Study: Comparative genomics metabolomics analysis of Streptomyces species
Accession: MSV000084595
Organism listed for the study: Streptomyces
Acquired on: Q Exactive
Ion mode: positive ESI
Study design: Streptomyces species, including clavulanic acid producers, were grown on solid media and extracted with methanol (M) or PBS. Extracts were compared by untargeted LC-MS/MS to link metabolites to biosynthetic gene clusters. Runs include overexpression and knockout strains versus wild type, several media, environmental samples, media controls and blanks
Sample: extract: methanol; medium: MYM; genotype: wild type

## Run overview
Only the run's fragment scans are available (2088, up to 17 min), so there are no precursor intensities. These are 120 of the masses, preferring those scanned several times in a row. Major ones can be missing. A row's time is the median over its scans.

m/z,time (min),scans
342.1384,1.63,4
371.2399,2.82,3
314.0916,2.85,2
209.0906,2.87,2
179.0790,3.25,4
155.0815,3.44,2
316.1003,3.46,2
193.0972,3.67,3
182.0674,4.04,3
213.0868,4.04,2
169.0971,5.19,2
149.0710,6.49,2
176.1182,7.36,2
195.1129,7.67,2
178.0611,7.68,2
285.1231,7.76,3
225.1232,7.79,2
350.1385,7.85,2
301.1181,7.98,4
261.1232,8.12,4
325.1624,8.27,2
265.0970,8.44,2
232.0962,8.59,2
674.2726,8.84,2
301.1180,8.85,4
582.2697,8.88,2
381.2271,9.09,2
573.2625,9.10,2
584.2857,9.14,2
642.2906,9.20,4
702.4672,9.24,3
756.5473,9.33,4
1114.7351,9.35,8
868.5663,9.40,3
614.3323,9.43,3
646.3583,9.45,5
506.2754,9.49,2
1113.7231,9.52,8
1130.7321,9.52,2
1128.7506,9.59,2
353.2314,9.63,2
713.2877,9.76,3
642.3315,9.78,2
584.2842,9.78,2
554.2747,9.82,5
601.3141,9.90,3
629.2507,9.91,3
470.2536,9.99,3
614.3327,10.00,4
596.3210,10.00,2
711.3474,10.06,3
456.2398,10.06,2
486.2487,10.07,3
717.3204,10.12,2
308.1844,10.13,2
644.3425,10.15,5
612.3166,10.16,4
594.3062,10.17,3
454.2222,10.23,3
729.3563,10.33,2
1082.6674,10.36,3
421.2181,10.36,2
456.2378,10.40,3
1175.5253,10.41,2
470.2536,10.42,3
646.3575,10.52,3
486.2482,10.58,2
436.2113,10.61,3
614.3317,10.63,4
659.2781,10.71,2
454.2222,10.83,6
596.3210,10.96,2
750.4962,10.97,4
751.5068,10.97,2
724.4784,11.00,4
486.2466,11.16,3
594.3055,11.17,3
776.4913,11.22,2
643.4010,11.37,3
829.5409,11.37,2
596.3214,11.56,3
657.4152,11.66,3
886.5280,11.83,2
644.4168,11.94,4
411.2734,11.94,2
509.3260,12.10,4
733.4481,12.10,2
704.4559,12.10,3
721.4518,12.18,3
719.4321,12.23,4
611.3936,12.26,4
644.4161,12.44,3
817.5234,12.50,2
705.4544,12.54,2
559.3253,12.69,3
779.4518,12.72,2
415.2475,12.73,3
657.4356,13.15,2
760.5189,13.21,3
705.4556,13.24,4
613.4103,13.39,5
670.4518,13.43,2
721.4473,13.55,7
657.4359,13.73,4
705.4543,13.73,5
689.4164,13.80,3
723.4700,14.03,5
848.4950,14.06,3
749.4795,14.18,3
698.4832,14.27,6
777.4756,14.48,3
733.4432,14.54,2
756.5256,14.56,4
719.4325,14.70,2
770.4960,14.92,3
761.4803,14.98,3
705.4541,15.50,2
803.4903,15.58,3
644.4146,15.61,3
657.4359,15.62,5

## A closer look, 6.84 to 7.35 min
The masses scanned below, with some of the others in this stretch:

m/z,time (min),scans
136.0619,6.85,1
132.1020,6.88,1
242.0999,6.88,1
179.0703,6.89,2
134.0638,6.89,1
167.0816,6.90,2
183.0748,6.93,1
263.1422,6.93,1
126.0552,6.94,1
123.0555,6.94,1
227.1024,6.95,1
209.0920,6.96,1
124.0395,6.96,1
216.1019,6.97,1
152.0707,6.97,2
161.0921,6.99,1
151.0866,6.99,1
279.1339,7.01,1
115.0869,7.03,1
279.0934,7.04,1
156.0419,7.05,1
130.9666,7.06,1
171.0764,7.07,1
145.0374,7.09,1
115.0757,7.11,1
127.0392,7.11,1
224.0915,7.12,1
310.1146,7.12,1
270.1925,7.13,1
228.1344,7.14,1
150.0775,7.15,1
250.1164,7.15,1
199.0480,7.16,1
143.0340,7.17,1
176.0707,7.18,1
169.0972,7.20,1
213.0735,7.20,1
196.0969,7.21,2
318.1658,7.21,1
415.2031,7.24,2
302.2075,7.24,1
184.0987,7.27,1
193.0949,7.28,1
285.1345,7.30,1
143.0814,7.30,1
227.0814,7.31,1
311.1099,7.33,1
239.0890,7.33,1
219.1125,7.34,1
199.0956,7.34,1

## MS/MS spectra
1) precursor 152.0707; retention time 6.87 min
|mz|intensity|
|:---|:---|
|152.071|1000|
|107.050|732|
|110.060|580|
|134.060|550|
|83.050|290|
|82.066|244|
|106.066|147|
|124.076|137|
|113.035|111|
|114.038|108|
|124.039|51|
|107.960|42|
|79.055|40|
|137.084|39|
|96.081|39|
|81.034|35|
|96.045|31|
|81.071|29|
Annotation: Ion formula C8H10NO2+; adduct and structure open.
Peak formulas, by exact mass:
  79.055 C6H7+ (loss of C2H3NO2)
  81.034 C5H5O+ (loss of C3H5NO)
  82.066 C5H8N+ (loss of C3H2O2)
  83.050 C5H7O+ (loss of C3H3NO)
  96.045 C5H6NO+ (loss of C3H4O)
  96.081 C6H10N+ (loss of C2O2)
  106.066 C7H8N+ (loss of CH2O2)
  107.050 C7H7O+ (loss of CH3NO)
  110.060 C6H8NO+ (loss of C2H2O)
  124.039 C6H6NO2+ (loss of C2H4)
  124.076 C7H10NO+ (loss of CO)
  134.060 C8H8NO+ (loss of H2O)
  152.071 precursor

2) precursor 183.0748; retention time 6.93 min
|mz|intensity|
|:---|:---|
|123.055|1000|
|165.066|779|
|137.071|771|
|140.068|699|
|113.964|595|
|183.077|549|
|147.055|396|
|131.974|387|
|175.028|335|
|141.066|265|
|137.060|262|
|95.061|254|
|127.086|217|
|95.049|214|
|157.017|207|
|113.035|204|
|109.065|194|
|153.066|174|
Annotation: C8H11N2O3+; most likely C8H10N2O3 as [M+H]+. No structure assigned.
Peak formulas, by exact mass:
  95.049 C6H7O+ (loss of C2H4N2O2)
  95.061 C5H7N2+ (loss of C3H4O3)
  109.065 C7H9O+ (loss of CH2N2O2)
  113.035 C4H5N2O2+ (loss of C4H6O)
  123.055 C6H7N2O+ (loss of C2H4O2)
  127.086 C6H11N2O+ (loss of C2O2)
  137.071 C7H9N2O+ (loss of CH2O2)
  141.066 C6H9N2O2+ (loss of C2H2O)
  147.055 C8H7N2O+ (loss of 2 H2O)
  153.066 C7H9N2O2+ (loss of CH2O)
  165.066 C8H9N2O2+ (loss of H2O)
  183.077 precursor

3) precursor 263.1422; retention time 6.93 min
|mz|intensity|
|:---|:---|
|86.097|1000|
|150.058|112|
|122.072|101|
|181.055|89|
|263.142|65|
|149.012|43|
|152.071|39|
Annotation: [M+H]+ of C11H22N2O3S; probably Leu-met, CSCCC(NC(=O)C(N)CC(C)C)C(=O)O or a near isomer. Likely class: Carboxylic acids and derivatives.
Peak formulas, by exact mass:
  86.097 C5H12N+
  150.058 C5H12NO2S+
  263.142 precursor
Structure candidates for C11H22N2O3S [M+H]+, most likely first:
  Leu-met, CSCCC(NC(=O)C(N)CC(C)C)C(=O)O, p=42%
  H-Ile-Met-OH, CCC(C)C(N)C(=O)NC(CCSC)C(=O)O, p=8%
  not listed, p=50%

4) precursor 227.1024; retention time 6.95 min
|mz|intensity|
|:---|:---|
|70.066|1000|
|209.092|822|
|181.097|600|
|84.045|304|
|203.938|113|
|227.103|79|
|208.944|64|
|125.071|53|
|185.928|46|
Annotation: Tentatively Cyclo(Pro-Glu), O=C(O)CCC1NC(=O)C2CCCN2C1=O or a related isomer (C10H14N2O4, [M+H]+). Likely class: Carboxylic acids and derivatives.
Peak formulas, by exact mass:
  70.066 C4H8N+
  84.045 C4H6NO+
  125.071 C6H9N2O+
  181.097 C9H13N2O2+ (loss of CH2O2)
  209.092 C10H13N2O3+ (loss of H2O)
  227.103 precursor

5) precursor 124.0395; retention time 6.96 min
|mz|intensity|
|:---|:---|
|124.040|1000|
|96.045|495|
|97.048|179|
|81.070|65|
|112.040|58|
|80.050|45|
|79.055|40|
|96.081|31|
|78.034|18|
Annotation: Ion formula C6H6NO2+; adduct and structure open. This scan alone may not settle the call.
Peak formulas, by exact mass:
  80.050 C5H6N+ (loss of CO2)
  96.045 C5H6NO+ (loss of CO)
  124.040 precursor

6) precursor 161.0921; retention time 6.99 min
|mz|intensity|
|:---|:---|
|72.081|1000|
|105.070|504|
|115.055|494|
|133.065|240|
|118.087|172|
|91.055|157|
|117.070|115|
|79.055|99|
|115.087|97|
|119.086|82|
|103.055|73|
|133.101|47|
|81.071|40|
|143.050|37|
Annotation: [M+H]+ of C6H12N2O3; best candidate, uncertain: N-carbamoyl-valine, CC(C)C(NC(N)=O)C(=O)O.

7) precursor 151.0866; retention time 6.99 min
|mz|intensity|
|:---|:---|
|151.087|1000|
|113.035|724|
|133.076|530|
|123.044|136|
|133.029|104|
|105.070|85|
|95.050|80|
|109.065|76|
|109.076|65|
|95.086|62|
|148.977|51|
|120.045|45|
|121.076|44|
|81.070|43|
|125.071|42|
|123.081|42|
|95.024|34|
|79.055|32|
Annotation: Ion formula C8H11N2O+; adduct and structure open.

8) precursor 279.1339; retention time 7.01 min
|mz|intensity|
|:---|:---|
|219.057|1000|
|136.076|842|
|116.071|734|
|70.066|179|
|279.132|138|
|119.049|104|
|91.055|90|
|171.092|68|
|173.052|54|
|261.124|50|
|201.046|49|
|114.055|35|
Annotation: Tentatively tyrosyl-proline, NC(Cc1ccc(O)cc1)C(=O)N1CCCC1C(=O)O or a related isomer (C14H18N2O4, [M+H]+). Likely class: Carboxylic acids and derivatives.
Peak formulas, by exact mass:
  70.066 C4H8N+
  91.055 C7H7+
  116.071 C5H10NO2+
  119.049 C8H7O+
  136.076 C8H10NO+
  171.092 C11H11N2+
  261.124 C14H17N2O3+ (loss of H2O)
  279.132 precursor

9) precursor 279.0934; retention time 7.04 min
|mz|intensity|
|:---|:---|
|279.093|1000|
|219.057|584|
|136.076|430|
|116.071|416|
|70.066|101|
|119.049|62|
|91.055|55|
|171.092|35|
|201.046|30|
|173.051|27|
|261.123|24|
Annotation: Low-mass fragments fit 136.076 C8H10NO+, 116.071 C5H10NO2+, 70.066 C4H8N+. Commonly read as 136.076 (tyrosine immonium), 70.066 (proline immonium), though other structures fit. Ranked ion formulas (unconfirmed): C14H13F2N2O2+ 0.18. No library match.

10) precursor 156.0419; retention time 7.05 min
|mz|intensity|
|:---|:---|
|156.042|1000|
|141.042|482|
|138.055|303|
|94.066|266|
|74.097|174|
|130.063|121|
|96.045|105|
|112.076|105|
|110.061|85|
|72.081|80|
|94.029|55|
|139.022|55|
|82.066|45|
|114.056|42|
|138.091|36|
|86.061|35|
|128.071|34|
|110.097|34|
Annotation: Best ion formula, uncertain: C8H7NNaO+. This ion alone may not settle the call.

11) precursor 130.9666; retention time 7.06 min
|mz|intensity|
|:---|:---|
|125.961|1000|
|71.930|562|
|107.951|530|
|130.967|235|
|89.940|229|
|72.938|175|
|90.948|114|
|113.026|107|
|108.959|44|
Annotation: Likely inorganic or metal-containing ion.

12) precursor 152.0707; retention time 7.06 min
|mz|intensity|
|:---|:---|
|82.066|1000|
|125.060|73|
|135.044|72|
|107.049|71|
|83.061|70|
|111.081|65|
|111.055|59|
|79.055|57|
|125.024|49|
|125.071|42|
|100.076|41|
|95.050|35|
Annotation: Ion formula C8H10NO2+; adduct and structure open.
Peak formulas, by exact mass:
  79.055 C6H7+ (loss of C2H3NO2)
  82.066 C5H8N+ (loss of C3H2O2)
  107.049 C7H7O+ (loss of CH3NO)
  125.060 C7H9O2+ (loss of HCN)
  135.044 C8H7O2+ (loss of NH3)

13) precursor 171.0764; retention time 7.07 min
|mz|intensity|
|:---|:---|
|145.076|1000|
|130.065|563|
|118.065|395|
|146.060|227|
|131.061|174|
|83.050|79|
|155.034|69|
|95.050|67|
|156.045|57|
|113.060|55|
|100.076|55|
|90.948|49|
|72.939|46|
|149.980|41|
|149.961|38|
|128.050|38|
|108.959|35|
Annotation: Ion formula C7H11N2O3+; adduct and structure open. This scan alone may not settle the call. Much of the strong signal is not assigned to this ion.

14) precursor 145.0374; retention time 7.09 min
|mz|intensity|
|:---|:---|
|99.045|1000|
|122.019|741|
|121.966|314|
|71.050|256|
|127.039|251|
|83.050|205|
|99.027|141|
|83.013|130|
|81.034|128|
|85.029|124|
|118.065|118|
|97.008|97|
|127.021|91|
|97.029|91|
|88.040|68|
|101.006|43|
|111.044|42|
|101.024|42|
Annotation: Best ion formula, uncertain: C6H6N2NaO+. This ion alone may not settle the call. Much of the strong signal is not assigned to this ion.

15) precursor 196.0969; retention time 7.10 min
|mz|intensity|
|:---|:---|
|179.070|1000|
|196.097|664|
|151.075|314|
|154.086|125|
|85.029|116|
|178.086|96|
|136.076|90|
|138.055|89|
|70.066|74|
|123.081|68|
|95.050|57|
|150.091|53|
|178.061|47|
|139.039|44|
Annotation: C10H14NO3+; most likely C10H13NO3 as [M+H]+. No structure assigned.
Peak formulas, by exact mass:
  70.066 C4H8N+
  85.029 C4H5O2+
  95.050 C6H7O+
  123.081 C8H11O+ (loss of C2H3NO2)
  136.076 C8H10NO+ (loss of C2H4O2)
  138.055 C7H8NO2+ (loss of C3H6O)
  139.039 C7H7O3+ (loss of C3H7N)
  150.091 C9H12NO+ (loss of CH2O2)
  151.075 C9H11O2+ (loss of CH3NO)
  154.086 C8H12NO2+ (loss of C2H2O)
  178.086 C10H12NO2+ (loss of H2O)
  179.070 C10H11O3+ (loss of NH3)
  196.097 precursor
Structure candidates for C10H13NO3 [M+H]+, most likely first:
  Cc1cc(O)c(C2CCCN2)c(=O)o1 (in silico), p=19%
  not listed, p=81%

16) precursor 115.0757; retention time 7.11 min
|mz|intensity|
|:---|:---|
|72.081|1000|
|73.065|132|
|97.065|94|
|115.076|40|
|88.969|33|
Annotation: C6H11O2+; most likely C6H10O2 as [M+H]+. No structure assigned. Much of the strong signal is not assigned to this ion.

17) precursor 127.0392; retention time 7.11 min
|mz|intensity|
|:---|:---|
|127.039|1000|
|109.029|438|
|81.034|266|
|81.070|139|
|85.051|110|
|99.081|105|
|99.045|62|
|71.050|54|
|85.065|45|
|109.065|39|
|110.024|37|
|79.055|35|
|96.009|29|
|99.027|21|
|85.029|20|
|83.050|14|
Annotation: Ion formula C6H7O3+; adduct and structure open.
Peak formulas, by exact mass:
  71.050 C4H7O+ (loss of C2O2)
  81.034 C5H5O+ (loss of CH2O2)
  85.029 C4H5O2+ (loss of C2H2O)
  99.045 C5H7O2+ (loss of CO)
  109.029 C6H5O2+ (loss of H2O)
  127.039 precursor

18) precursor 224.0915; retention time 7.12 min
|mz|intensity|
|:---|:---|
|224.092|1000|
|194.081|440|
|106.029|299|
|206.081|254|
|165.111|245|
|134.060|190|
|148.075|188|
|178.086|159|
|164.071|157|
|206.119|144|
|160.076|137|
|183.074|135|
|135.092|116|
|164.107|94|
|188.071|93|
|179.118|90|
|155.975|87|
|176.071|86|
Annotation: Ion formula C11H14NO4+; adduct and structure open.
Peak formulas, by exact mass:
  106.029 C6H4NO+
  134.060 C8H8NO+ (loss of C3H6O3)
  148.075 C9H10NO+ (loss of C2H4O3)
  160.076 C10H10NO+ (loss of CH2O2 + H2O)
  164.071 C9H10NO2+ (loss of C2H4O2)
  176.071 C10H10NO2+ (loss of CH4O2)
  178.086 C10H12NO2+ (loss of CH2O2)
  188.071 C11H10NO2+ (loss of 2 H2O)
  194.081 C10H12NO3+ (loss of CH2O)
  206.081 C11H12NO3+ (loss of H2O)
  224.092 precursor

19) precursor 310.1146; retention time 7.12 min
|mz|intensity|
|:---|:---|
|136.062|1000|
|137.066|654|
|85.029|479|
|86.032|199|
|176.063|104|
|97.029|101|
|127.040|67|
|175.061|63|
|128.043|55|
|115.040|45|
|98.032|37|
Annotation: C12H16N5O5+; most likely C12H15N5O5 as [M+H]+. No structure assigned. Likely class: Purine nucleosides.
Peak formulas, by exact mass:
  85.029 C4H5O2+
  97.029 C5H5O2+
  115.040 C5H7O3+
  127.040 C6H7O3+
  136.062 C5H6N5+
  175.061 C7H11O5+
Structure candidates for C12H15N5O5 [M+H]+, most likely first:
  CC(=O)OC1C(O)C(CO)OC1n1cnc2c(N)ncnc21, p=17%
  CC(=O)OC1C(CO)OC(n2cnc3c(N)ncnc32)C1O, p=14%
  not listed, p=69%

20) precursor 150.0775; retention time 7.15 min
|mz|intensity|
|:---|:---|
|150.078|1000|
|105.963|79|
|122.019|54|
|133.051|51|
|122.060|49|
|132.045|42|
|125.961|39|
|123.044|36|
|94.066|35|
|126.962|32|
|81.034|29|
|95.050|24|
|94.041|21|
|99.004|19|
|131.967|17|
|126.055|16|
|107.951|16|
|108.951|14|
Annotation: Best ion formula, uncertain: C6H8N5+. This scan alone may not settle the call.

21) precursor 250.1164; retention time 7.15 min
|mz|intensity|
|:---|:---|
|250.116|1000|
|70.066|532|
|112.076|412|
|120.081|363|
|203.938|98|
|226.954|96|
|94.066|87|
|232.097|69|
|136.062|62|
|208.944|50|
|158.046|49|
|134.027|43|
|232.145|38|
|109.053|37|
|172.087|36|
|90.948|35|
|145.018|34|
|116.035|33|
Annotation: C10H17N3NaO3+; most likely C10H17N3O3 as [M+Na]+. No structure assigned. Likely class: Carboxylic acids and derivatives. This ion alone may not settle the call.
Peak formulas, by exact mass:
  70.066 C4H8N+
  94.066 C6H8N+
  112.076 C6H10NO+
  116.035 C4H6NO3+
  120.081 C8H10N+
  172.087 C10H10N3+
  250.116 precursor

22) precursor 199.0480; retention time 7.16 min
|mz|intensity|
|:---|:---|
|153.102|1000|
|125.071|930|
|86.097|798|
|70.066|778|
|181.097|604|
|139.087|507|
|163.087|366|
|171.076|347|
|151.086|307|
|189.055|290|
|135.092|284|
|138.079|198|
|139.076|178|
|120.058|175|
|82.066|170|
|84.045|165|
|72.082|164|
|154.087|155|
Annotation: Best ion formula, uncertain: C6H12KN2O3+. This ion alone may not settle the call.

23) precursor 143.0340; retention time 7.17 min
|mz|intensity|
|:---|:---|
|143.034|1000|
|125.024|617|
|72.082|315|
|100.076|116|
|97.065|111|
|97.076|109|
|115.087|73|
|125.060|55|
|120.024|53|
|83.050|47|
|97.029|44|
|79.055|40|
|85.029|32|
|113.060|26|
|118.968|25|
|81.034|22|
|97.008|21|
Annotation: C6H7O4+; most likely C6H6O4 as [M+H]+. No structure assigned.

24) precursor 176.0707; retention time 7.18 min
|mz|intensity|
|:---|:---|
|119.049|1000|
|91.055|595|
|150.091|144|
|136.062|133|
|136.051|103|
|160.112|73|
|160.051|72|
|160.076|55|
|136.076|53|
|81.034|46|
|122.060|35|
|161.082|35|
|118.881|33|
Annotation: Ion formula C10H10NO2+; adduct and structure open.
Peak formulas, by exact mass:
  81.034 C5H5O+ (loss of C5H5NO)
  91.055 C7H7+ (loss of C3H3NO2)
  119.049 C8H7O+ (loss of C2H3NO)

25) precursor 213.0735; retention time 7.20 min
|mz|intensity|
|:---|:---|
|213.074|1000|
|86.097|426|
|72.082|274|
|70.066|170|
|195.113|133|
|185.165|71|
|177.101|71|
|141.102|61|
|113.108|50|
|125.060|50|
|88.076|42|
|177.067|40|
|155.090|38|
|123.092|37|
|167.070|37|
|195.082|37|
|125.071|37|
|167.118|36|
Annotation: Formula: undetermined. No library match.

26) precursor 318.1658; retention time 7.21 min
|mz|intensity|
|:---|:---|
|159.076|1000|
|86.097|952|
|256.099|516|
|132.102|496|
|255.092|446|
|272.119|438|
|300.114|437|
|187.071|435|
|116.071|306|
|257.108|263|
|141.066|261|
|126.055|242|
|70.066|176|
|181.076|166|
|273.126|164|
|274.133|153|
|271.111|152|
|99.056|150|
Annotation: Best ion formula, uncertain: C13H24N3O6+.
Peak formulas, by exact mass:
  70.066 C4H8N+
  86.097 C5H12N+
  99.056 C4H7N2O+
  116.071 C5H10NO2+
  126.055 C6H8NO2+
  132.102 C6H14NO2+
  141.066 C6H9N2O2+
  159.076 C6H11N2O3+
  187.071 C7H11N2O4+
Structure candidates for C13H23N3O6 [M+H]+, most likely first:
  Gly-Glu-Leu, CC(C)CC(NC(=O)C(CCC(=O)O)NC(=O)CN)C(=O)O, p=17%
  Asp-Ala-Ile, CCC(C)C(NC(=O)C(C)NC(=O)C(N)CC(=O)O)C(=O)O, p=9%
  Asp-Ala-Leu, CC(C)CC(NC(=O)C(C)NC(=O)C(N)CC(=O)O)C(=O)O, p=5%
  Ala-Asp-Ile, CCC(C)C(NC(=O)C(CC(=O)O)NC(=O)C(C)N)C(=O)O, p=5%
  Gly-Glu-Ile, CCC(C)C(NC(=O)C(CCC(=O)O)NC(=O)CN)C(=O)O, p=5%
  not listed, p=59%

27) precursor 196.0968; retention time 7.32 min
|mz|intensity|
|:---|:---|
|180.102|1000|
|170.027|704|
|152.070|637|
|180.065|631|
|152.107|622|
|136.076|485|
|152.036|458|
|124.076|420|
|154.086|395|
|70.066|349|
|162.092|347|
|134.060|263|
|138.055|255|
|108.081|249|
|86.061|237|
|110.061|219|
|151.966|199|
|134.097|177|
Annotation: C10H14NO3+; most likely C10H13NO3 as [M+H]+. No structure assigned.
Peak formulas, by exact mass:
  70.066 C4H8N+
  86.061 C4H8NO+
  108.081 C7H10N+ (loss of C3H4O3)
  110.061 C6H8NO+ (loss of C4H6O2)
  124.076 C7H10NO+ (loss of C3H4O2)
  134.060 C8H8NO+ (loss of C2H6O2)
  134.097 C9H12N+ (loss of CH2O3)
  136.076 C8H10NO+ (loss of C2H4O2)
  138.055 C7H8NO2+ (loss of C3H6O)
  152.070 C8H10NO2+ (loss of C2H4O)
  152.107 C9H14NO+ (loss of CO2)
  154.086 C8H12NO2+ (loss of C2H2O)
  180.065 C9H10NO3+ (loss of CH4)

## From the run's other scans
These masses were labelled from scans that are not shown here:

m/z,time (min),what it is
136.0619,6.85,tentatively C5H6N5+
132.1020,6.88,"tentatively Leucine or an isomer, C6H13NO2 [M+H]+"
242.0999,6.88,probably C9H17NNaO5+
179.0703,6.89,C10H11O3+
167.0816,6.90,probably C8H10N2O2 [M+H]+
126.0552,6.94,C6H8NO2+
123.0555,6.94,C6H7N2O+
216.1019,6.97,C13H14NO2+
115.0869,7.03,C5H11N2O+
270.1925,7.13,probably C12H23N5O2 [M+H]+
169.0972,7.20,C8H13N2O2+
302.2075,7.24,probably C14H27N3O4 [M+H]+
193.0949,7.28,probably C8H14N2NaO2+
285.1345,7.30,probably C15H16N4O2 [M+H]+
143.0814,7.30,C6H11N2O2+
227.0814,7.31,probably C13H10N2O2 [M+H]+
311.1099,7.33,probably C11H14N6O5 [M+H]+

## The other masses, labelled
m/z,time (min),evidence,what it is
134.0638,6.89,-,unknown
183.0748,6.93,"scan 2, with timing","probably C8H10N2O3 [M+H]+, though it may just be [M+Na]+ of the molecule that gives 161.0921 (tentatively N-carbamoyl-valine)"
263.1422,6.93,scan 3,"likely Leu-met or an isomer, C11H22N2O3S [M+H]+"
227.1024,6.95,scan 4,"tentatively Cyclo(Pro-Glu) or an isomer, C10H14N2O4 [M+H]+"
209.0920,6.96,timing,probably [M+H-H2O]+ of the molecule that gives 227.1024 (tentatively Cyclo(Pro-Glu) or an isomer)
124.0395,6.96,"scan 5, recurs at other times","probably C6H6NO2+ (perhaps background, or a peak's tail)"
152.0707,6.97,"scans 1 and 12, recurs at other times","C8H10NO2+ (perhaps background, or a peak's tail)"
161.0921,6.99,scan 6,"tentatively N-carbamoyl-valine, C6H12N2O3 [M+H]+"
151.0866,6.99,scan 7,probably C8H11N2O+
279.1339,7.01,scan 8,"tentatively tyrosyl-proline or an isomer, C14H18N2O4 [M+H]+"
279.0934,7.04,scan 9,unknown
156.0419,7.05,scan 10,tentatively C8H7NNaO+
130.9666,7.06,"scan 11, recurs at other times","probably an inorganic or metal-containing ion (perhaps background, or a peak's tail)"
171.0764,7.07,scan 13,probably C7H11N2O3+ (the spectrum may be mixed)
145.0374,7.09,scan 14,tentatively C6H6N2NaO+ (the spectrum may be mixed)
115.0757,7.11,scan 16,probably C6H10O2 [M+H]+ (the spectrum may be mixed)
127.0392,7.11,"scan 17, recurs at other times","C6H7O3+ (perhaps background, or a peak's tail)"
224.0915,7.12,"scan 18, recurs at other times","C11H14NO4+ (perhaps background, or a peak's tail)"
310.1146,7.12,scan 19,probably C12H15N5O5 [M+H]+
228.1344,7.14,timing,probably [M+H]+ of the molecule that gives 250.1164 (C10H17N3O3)
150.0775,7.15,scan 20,tentatively C6H8N5+
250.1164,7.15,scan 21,probably C10H17N3O3 [M+Na]+
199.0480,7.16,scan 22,tentatively C6H12KN2O3+
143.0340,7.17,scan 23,probably C6H6O4 [M+H]+
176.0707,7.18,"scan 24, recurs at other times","C10H10NO2+ (perhaps background, or a peak's tail)"
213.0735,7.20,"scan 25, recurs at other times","unknown (perhaps background, or a peak's tail)"
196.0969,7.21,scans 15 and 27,probably C10H13NO3 [M+H]+
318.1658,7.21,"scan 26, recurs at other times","tentatively C13H24N3O6+ (perhaps background, or a peak's tail)"
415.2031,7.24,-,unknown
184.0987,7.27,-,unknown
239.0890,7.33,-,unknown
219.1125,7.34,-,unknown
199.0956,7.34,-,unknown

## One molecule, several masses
- At 6.95 min, 2 masses probably come from one molecule, tentatively Cyclo(Pro-Glu) or an isomer (C10H14N2O4): 227.1024 [M+H]+ and 209.0920 [M+H-H2O]+.
- At 7.15 min, 2 masses probably come from one molecule, C10H17N3O3: 250.1164 [M+Na]+ and 228.1344 [M+H]+.